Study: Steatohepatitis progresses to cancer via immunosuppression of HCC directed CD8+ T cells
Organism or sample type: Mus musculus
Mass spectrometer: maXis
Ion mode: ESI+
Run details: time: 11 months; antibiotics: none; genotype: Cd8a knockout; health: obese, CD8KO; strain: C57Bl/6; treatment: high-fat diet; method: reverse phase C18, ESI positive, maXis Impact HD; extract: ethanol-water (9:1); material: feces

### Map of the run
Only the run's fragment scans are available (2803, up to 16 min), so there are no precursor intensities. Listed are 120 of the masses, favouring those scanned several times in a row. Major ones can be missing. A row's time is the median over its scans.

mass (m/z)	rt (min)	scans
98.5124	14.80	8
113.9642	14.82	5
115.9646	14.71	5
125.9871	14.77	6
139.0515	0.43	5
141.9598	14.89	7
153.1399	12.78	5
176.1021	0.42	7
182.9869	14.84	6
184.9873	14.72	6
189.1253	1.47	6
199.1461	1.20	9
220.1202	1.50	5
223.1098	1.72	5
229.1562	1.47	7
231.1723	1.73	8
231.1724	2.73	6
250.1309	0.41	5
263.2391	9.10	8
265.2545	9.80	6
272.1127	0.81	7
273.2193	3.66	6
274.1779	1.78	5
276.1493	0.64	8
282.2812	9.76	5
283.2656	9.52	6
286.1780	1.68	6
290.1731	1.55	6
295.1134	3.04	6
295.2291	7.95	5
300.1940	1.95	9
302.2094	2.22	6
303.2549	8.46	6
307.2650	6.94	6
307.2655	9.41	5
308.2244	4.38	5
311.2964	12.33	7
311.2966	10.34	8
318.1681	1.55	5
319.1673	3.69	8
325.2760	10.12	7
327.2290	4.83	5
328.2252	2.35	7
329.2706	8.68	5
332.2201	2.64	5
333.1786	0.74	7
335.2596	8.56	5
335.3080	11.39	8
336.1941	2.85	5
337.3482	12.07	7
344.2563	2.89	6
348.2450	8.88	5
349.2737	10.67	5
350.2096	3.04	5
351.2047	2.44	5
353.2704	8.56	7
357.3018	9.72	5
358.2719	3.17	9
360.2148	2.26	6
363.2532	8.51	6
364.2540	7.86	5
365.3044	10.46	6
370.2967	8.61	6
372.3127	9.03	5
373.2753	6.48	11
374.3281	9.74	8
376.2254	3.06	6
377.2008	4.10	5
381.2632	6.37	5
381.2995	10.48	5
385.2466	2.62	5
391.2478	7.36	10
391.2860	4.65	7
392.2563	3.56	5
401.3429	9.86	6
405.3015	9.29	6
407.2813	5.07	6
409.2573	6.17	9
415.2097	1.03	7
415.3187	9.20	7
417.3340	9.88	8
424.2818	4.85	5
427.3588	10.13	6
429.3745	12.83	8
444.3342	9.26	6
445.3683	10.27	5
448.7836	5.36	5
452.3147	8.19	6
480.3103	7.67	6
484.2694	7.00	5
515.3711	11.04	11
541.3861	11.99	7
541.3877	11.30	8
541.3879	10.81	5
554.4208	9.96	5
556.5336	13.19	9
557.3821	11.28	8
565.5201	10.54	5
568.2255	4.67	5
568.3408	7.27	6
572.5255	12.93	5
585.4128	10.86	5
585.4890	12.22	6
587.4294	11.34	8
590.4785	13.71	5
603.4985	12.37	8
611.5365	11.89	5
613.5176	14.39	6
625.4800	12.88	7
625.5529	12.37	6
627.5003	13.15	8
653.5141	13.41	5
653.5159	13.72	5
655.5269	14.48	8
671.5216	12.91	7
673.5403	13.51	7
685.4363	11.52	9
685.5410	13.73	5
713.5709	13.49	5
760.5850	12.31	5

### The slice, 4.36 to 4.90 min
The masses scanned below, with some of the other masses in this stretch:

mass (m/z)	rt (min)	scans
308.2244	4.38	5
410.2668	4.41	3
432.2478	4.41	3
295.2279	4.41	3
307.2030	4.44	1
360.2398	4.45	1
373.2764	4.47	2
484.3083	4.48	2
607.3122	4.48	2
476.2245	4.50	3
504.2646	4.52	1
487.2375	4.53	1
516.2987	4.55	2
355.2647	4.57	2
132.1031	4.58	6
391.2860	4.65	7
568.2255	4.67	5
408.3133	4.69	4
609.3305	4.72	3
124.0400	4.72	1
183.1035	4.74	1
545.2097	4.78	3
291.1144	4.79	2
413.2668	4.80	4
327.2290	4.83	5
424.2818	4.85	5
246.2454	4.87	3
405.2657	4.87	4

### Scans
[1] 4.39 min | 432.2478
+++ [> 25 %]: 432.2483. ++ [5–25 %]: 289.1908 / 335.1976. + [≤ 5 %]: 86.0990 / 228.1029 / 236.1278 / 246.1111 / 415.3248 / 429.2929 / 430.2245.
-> Tentative composition C21H35N3NaO5+. A better scan would help confirm this. Confidence 0.78.
Peak formulas, by exact mass: m/z 432.2483 C21H35N3NaO5+ (precursor); m/z 228.1029 C14H14NO2+

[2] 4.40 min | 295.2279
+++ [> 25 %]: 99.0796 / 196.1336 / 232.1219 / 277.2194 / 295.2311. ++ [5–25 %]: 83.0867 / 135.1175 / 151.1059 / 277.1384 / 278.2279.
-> Composition C18H31O3+; not identified further. Much of the strong signal is not assigned to this ion.

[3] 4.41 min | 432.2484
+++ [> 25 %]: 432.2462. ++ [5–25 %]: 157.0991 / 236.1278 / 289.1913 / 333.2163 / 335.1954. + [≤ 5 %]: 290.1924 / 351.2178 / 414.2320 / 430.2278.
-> Tentative composition C21H35N3NaO5+. A better scan would help confirm this. Confidence 0.70.

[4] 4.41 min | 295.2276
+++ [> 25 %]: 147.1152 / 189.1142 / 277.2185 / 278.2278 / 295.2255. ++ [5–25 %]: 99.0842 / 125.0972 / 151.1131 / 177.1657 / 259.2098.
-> Composition C18H31O3+; not identified further.

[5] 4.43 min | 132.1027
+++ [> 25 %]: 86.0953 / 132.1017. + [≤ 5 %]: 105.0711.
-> Composition C6H14NO2+; not identified further. A better scan would help confirm this.

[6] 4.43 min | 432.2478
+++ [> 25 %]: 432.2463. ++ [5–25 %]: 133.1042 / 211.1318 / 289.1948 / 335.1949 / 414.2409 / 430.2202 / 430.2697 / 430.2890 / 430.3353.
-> Tentative composition C21H35N3NaO5+. A better scan would help confirm this. Confidence 0.77.
Peak formulas, by exact mass: m/z 432.2463 C21H35N3NaO5+ (precursor); m/z 414.2409 C21H33N3NaO4+ (H2O lost); m/z 335.1949 C16H28N2NaO4+ (C5H7NO lost)

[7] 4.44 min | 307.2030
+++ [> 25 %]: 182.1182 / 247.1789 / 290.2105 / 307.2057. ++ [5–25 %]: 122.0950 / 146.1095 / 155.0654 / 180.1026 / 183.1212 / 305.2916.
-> Tentative composition C17H27N2O3+. A better scan would help confirm this.

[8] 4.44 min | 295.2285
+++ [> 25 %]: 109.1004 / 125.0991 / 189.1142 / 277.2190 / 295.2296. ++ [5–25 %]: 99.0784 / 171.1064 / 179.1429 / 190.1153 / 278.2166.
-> Composition C18H31O3+; not identified further. Much of the strong signal is not assigned to this ion.

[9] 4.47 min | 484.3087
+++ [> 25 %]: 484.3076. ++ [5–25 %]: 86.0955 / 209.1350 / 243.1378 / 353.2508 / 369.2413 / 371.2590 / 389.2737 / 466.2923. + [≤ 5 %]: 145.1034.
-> Fragments with one fitting formula: 86.0955 C5H12N+. No formula scored well. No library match.

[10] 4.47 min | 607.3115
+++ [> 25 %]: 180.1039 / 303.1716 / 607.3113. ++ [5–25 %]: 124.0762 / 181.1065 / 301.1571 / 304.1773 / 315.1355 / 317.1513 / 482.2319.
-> Likely formula C33H42N4O7 ([M+H]+, ion C33H43N4O7+). Confidence 0.87.
Peak formulas, by exact mass: m/z 607.3113 C33H43N4O7+ (precursor); m/z 317.1513 C17H21N2O4+; m/z 315.1355 C17H19N2O4+; m/z 303.1716 C17H23N2O3+; m/z 301.1571 C17H21N2O3+; m/z 180.1039 C10H14NO2+; m/z 124.0762 C7H10NO+

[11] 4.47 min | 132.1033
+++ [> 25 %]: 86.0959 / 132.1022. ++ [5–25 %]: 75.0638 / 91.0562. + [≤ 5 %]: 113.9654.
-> Likely formula C6H13NO2 ([M+H]+, ion C6H14NO2+). Confidence 0.76.
Peak formulas, by exact mass: m/z 132.1022 C6H14NO2+ (precursor); m/z 86.0959 C5H12N+ (CH2O2 lost)

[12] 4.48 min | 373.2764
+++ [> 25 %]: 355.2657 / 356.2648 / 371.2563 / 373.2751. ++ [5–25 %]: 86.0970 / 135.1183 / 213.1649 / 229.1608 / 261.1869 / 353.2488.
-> Losses from the precursor: H2O to 355.2657. Fragments with one fitting formula: 135.1183 C10H15+, 86.0970 C5H12N+. No formula scored well. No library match.

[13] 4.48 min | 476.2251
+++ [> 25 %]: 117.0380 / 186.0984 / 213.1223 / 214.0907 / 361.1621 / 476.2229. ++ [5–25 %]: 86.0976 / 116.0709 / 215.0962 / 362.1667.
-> Fragments with one fitting formula: 116.0709 C5H10NO2+, 86.0976 C5H12N+. No formula scored well. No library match.

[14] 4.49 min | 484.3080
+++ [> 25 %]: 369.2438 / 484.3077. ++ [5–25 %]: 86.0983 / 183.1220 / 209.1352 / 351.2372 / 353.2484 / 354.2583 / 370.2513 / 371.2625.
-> Fragments with one fitting formula: 86.0983 C5H12N+. Ranked ion formulas (unconfirmed): C26H46NO5S+, score 0.40. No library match.

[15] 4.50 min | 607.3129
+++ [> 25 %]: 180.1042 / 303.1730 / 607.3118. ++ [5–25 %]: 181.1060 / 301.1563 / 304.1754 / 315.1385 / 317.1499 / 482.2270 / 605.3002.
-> Likely formula C33H42N4O7 ([M+H]+, ion C33H43N4O7+). Confidence 0.86.
Peak formulas, by exact mass: m/z 607.3118 C33H43N4O7+ (precursor); m/z 482.2270 C26H32N3O6+; m/z 315.1385 C22H19O2+; m/z 303.1730 C17H23N2O3+; m/z 301.1563 C17H21N2O3+; m/z 180.1042 C10H14NO2+

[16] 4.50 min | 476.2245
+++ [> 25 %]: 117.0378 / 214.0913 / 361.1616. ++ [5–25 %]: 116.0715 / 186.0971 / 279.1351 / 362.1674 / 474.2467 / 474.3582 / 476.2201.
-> Fragments with one fitting formula: 116.0715 C5H10NO2+. No formula scored well. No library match.

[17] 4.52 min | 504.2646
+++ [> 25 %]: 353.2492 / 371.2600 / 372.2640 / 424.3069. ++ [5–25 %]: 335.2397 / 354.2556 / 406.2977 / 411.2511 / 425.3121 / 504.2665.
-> Tentative composition C24H42NO8S+. A better scan would help confirm this.

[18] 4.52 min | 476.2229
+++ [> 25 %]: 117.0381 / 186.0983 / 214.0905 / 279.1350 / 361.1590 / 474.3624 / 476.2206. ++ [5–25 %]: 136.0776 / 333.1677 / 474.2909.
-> Fragments with one fitting formula: 136.0776 C8H10NO+. No formula scored well. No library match.

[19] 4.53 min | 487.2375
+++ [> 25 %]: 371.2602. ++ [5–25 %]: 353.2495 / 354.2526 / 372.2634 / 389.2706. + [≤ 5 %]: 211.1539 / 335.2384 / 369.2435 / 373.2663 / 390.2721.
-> Likely formula C24H38O8S ([M+H]+, ion C24H39O8S+). Confidence 0.79.
Peak formulas, by exact mass: m/z 389.2706 C24H37O4+ (H2O4S lost); m/z 371.2602 C21H39O3S+
Structure candidates for C24H38O8S [M+H]+, most likely first: CC(CCC(=O)O)C1CCC2C3C(OS(=O)(=O)O)CC4CC(=O)CCC4(C)C3CC(O)C12C: 0.32; CC(CCC(=O)O)C1CCC2C3C(O)CC4CC(=O)CCC4(C)C3CC(OS(=O)(=O)O)C12C (in silico): 0.04; CC(CCC(=O)O)C1CCC2C3C(O)C=C4CC(OS(=O)(=O)O)CCC4(C)C3CC(O)C12C (in silico): 0.03; none of these: 0.61

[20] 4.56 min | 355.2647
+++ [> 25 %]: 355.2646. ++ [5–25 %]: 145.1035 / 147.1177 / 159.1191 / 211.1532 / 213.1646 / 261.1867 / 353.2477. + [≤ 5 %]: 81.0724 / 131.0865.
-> Composition C24H35O2+; not identified further.

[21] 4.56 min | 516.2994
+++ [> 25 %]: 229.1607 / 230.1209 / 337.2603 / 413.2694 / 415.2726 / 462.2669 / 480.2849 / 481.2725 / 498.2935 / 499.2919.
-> Tentative composition C26H46NO7S+. Confidence 0.82. Likely class: Steroids and steroid derivatives.
Peak formulas, by exact mass: m/z 498.2935 C26H44NO6S+ (H2O lost); m/z 415.2726 C22H39O7+; m/z 413.2694 C26H37O4+; m/z 230.1209 C11H20NO2S+; m/z 229.1607 C16H21O+

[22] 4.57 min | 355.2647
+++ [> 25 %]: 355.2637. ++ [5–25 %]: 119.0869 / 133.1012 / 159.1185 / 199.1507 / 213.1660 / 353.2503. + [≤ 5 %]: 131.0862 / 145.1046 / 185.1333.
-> Likely formula C24H38O4 ([M+H-2H2O]+, ion C24H35O2+). Confidence 0.85.
Peak formulas, by exact mass: m/z 355.2637 C24H35O2+ (precursor); m/z 213.1660 C16H21+; m/z 199.1507 C15H19+; m/z 185.1333 C14H17+; m/z 159.1185 C12H15+; m/z 133.1012 C10H13+; m/z 131.0862 C10H11+; m/z 119.0869 C9H11+
Structure candidates for C24H38O4 [M+H-2H2O]+, most likely first: Apocholic acid, CC(CCC(=O)O)C1CCC2=C3CCC4CC(O)CCC4(C)C3CC(O)C21C: 0.29; 7alpha,12alpha-Dihydroxy-5beta-chol-3-en-24-oic Acid, CC(CCC(=O)O)C1CCC2C3C(O)CC4C=CCCC4(C)C3CC(O)C12C: 0.05; none of these: 0.66

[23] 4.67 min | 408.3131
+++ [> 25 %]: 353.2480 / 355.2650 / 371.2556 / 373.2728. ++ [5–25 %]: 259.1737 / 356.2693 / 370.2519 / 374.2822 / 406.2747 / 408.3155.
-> Likely formula C24H38O4 ([M+NH4]+, ion C24H42NO4+). Confidence 0.78.
Peak formulas, by exact mass: m/z 408.3155 C24H42NO4+ (precursor); m/z 373.2728 C24H37O3+ (H2O + NH3 lost); m/z 355.2650 C24H35O2+ (2 H2O + NH3 lost)
Structure candidates for C24H38O4 [M+NH4]+, most likely first: 3a,7k-chenodeoxy-cholic-acid, CC(CCC(=O)O)C1CCC2C3C(=O)CC4CC(O)CCC4(C)C3CCC12C: 0.26; 7alpha-hydroxy-3-oxo-5beta-cholan-24-oate, CC(CCC(=O)O)C1CCC2C3C(O)CC4CC(=O)CCC4(C)C3CCC12C: 0.13; 12alpha-hydroxy-3-oxo-5beta-cholan-24-oate, CC(CCC(=O)O)C1CCC2C3CCC4CC(=O)CCC4(C)C3CC(O)C12C: 0.03; none of these: 0.58

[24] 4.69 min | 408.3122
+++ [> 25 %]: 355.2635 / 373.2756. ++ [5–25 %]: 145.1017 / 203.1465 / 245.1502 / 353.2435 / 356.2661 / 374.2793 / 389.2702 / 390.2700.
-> Likely formula C24H38O4 ([M+NH4]+, ion C24H42NO4+). Confidence 0.80.
Peak formulas, by exact mass: m/z 373.2756 C24H37O3+ (H2O + NH3 lost); m/z 355.2635 C24H35O2+ (2 H2O + NH3 lost); m/z 145.1017 C11H13+
Structure candidates for C24H38O4 [M+NH4]+, most likely first: 3a,7k-chenodeoxy-cholic-acid, CC(CCC(=O)O)C1CCC2C3C(=O)CC4CC(O)CCC4(C)C3CCC12C: 0.26; 7alpha-hydroxy-3-oxo-5beta-cholan-24-oate, CC(CCC(=O)O)C1CCC2C3C(O)CC4CC(=O)CCC4(C)C3CCC12C: 0.13; 12alpha-hydroxy-3-oxo-5beta-cholan-24-oate, CC(CCC(=O)O)C1CCC2C3CCC4CC(=O)CCC4(C)C3CC(O)C12C: 0.04; none of these: 0.57

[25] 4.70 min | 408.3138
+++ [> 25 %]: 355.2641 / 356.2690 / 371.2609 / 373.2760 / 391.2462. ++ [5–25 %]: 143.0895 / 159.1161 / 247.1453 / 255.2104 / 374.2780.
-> Composition C24H42NO4+; not identified further.

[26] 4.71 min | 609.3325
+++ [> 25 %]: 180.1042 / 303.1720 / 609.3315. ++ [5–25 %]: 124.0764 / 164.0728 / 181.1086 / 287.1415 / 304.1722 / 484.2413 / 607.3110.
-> Likely formula C33H44N4O7 ([M+H]+, ion C33H45N4O7+). Confidence 0.83.
Peak formulas, by exact mass: m/z 609.3315 C33H45N4O7+ (precursor); m/z 304.1722 C21H22NO+; m/z 303.1720 C17H23N2O3+; m/z 287.1415 C16H19N2O3+; m/z 180.1042 C10H14NO2+; m/z 164.0728 C9H10NO2+; m/z 124.0764 C7H10NO+

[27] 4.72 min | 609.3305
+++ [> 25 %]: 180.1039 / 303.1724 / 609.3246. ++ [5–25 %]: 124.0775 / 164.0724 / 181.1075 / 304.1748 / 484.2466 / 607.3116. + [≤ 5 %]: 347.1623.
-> Likely formula C33H44N4O7 ([M+H]+, ion C33H45N4O7+). Confidence 0.84.
Peak formulas, by exact mass: m/z 609.3246 C33H45N4O7+ (precursor); m/z 347.1623 C18H23N2O5+; m/z 303.1724 C17H23N2O3+; m/z 180.1039 C10H14NO2+; m/z 164.0724 C9H10NO2+; m/z 124.0775 C7H10NO+

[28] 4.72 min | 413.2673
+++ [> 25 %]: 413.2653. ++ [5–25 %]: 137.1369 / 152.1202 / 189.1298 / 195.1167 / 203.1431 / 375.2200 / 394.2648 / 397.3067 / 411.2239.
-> No formula scored well. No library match.

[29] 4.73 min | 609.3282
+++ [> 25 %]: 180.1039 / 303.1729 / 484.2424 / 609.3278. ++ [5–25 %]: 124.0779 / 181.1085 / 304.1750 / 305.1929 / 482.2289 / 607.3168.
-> Likely formula C33H44N4O7 ([M+H]+, ion C33H45N4O7+). Confidence 0.83.
Peak formulas, by exact mass: m/z 609.3278 C33H45N4O7+ (precursor); m/z 482.2289 C26H32N3O6+; m/z 305.1929 C22H25O+; m/z 303.1729 C17H23N2O3+; m/z 180.1039 C10H14NO2+

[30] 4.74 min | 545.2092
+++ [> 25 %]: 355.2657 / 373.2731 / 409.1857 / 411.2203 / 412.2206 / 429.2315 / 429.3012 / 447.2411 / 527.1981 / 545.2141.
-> Losses from the precursor: H2O to 527.1981. Ranked ion formulas (unconfirmed): C26H33N4O7S+, score 0.13. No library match.

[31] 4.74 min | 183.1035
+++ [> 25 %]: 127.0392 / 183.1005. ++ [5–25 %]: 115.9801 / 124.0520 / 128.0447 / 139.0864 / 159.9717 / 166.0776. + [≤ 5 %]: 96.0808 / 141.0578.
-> Ranked ion formulas (unconfirmed): C10H15O3+, score 0.48. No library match.

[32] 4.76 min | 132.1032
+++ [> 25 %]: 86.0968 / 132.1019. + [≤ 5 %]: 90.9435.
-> Tentatively Leucine, CC(C)CC(N)C(=O)O or a related isomer (C6H13NO2, [M+H]+). Confidence 0.57. Likely class: Carboxylic acids and derivatives. A better scan would help confirm this.
Peak formulas, by exact mass: m/z 132.1019 C6H14NO2+ (precursor); m/z 86.0968 C5H12N+ (CH2O2 lost)

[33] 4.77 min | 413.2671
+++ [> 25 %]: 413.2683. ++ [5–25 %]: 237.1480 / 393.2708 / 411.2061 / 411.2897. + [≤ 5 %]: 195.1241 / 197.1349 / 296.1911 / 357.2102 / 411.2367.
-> Tentative composition C24H38NaO4+. A better scan would help confirm this.

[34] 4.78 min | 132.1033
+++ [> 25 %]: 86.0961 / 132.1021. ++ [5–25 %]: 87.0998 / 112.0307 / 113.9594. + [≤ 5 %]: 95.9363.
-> Tentatively Leucine, CC(C)CC(N)C(=O)O or a related isomer (C6H13NO2, [M+H]+). Confidence 0.61.
Peak formulas, by exact mass: m/z 132.1021 C6H14NO2+ (precursor); m/z 86.0961 C5H12N+ (CH2O2 lost)

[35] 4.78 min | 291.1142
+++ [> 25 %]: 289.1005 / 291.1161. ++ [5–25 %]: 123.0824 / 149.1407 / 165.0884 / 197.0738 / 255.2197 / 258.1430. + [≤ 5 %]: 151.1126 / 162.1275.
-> Tentative composition C18H15N2O2+. A better scan would help confirm this. Much of the strong signal is not assigned to this ion.

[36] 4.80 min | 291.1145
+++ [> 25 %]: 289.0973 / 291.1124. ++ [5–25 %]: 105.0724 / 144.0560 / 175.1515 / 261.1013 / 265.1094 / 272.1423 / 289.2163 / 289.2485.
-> Tentative composition C18H15N2O2+.

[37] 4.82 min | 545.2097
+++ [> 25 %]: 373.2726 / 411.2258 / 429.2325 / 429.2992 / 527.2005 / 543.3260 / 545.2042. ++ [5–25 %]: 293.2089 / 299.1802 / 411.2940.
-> Losses from the precursor: H2O to 527.2005. No formula scored well. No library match.

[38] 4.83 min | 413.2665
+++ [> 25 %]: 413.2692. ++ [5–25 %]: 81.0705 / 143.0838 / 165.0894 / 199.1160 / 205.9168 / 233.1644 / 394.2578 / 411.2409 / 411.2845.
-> Tentative composition C24H38NaO4+. A better scan would help confirm this.

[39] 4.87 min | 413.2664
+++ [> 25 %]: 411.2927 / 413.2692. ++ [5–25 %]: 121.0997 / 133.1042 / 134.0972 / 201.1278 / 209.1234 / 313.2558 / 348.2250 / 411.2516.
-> Tentative composition C24H38NaO4+. A better scan would help confirm this.

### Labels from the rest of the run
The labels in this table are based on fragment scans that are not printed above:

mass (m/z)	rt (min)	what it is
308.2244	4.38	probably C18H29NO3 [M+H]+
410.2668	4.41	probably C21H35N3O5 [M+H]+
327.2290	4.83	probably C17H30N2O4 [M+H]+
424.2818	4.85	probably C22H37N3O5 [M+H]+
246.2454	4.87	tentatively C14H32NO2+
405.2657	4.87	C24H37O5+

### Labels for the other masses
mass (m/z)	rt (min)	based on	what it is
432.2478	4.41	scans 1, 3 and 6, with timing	probably [M+Na]+ of the molecule that gives 410.2668 (C21H35N3O5)
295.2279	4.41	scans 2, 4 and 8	probably C18H31O3+ (the spectrum may be mixed)
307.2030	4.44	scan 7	tentatively C17H27N2O3+
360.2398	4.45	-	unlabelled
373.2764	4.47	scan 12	unlabelled
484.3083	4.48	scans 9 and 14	unlabelled
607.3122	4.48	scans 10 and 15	probably C33H42N4O7 [M+H]+
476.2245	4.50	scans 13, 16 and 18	unlabelled
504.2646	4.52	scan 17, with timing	probably [M+NH4]+ of the molecule that gives 487.2375 (C24H38O8S)
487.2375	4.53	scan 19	probably C24H38O8S [M+H]+
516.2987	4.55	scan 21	tentatively C26H46NO7S+
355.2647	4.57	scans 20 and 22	probably C24H38O4 [M+H-2H2O]+
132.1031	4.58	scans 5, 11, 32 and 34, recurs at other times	tentatively Leucine or an isomer, C6H13NO2 [M+H]+ (perhaps background, or a peak's tail)
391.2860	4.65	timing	probably [M+H]+ of the molecule that gives 408.3133 (C24H38O4)
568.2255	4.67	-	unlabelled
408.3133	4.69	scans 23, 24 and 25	probably C24H38O4 [M+NH4]+
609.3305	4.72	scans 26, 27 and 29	probably C33H44N4O7 [M+H]+
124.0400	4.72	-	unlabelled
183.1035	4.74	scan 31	unlabelled
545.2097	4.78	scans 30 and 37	unlabelled
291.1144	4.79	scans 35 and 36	tentatively C18H15N2O2+ (the spectrum may be mixed)
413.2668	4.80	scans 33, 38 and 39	tentatively C24H38NaO4+

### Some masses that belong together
- At 4.41 min, 2 masses probably come from one molecule, C21H35N3O5: 410.2668 [M+H]+ and 432.2478 [M+Na]+.
- At 4.53 min, 2 masses probably come from one molecule, C24H38O8S: 487.2375 [M+H]+ and 504.2646 [M+NH4]+.
- At 4.69 min, 2 masses probably come from one molecule, C24H38O4: 408.3133 [M+NH4]+ and 391.2860 [M+H]+.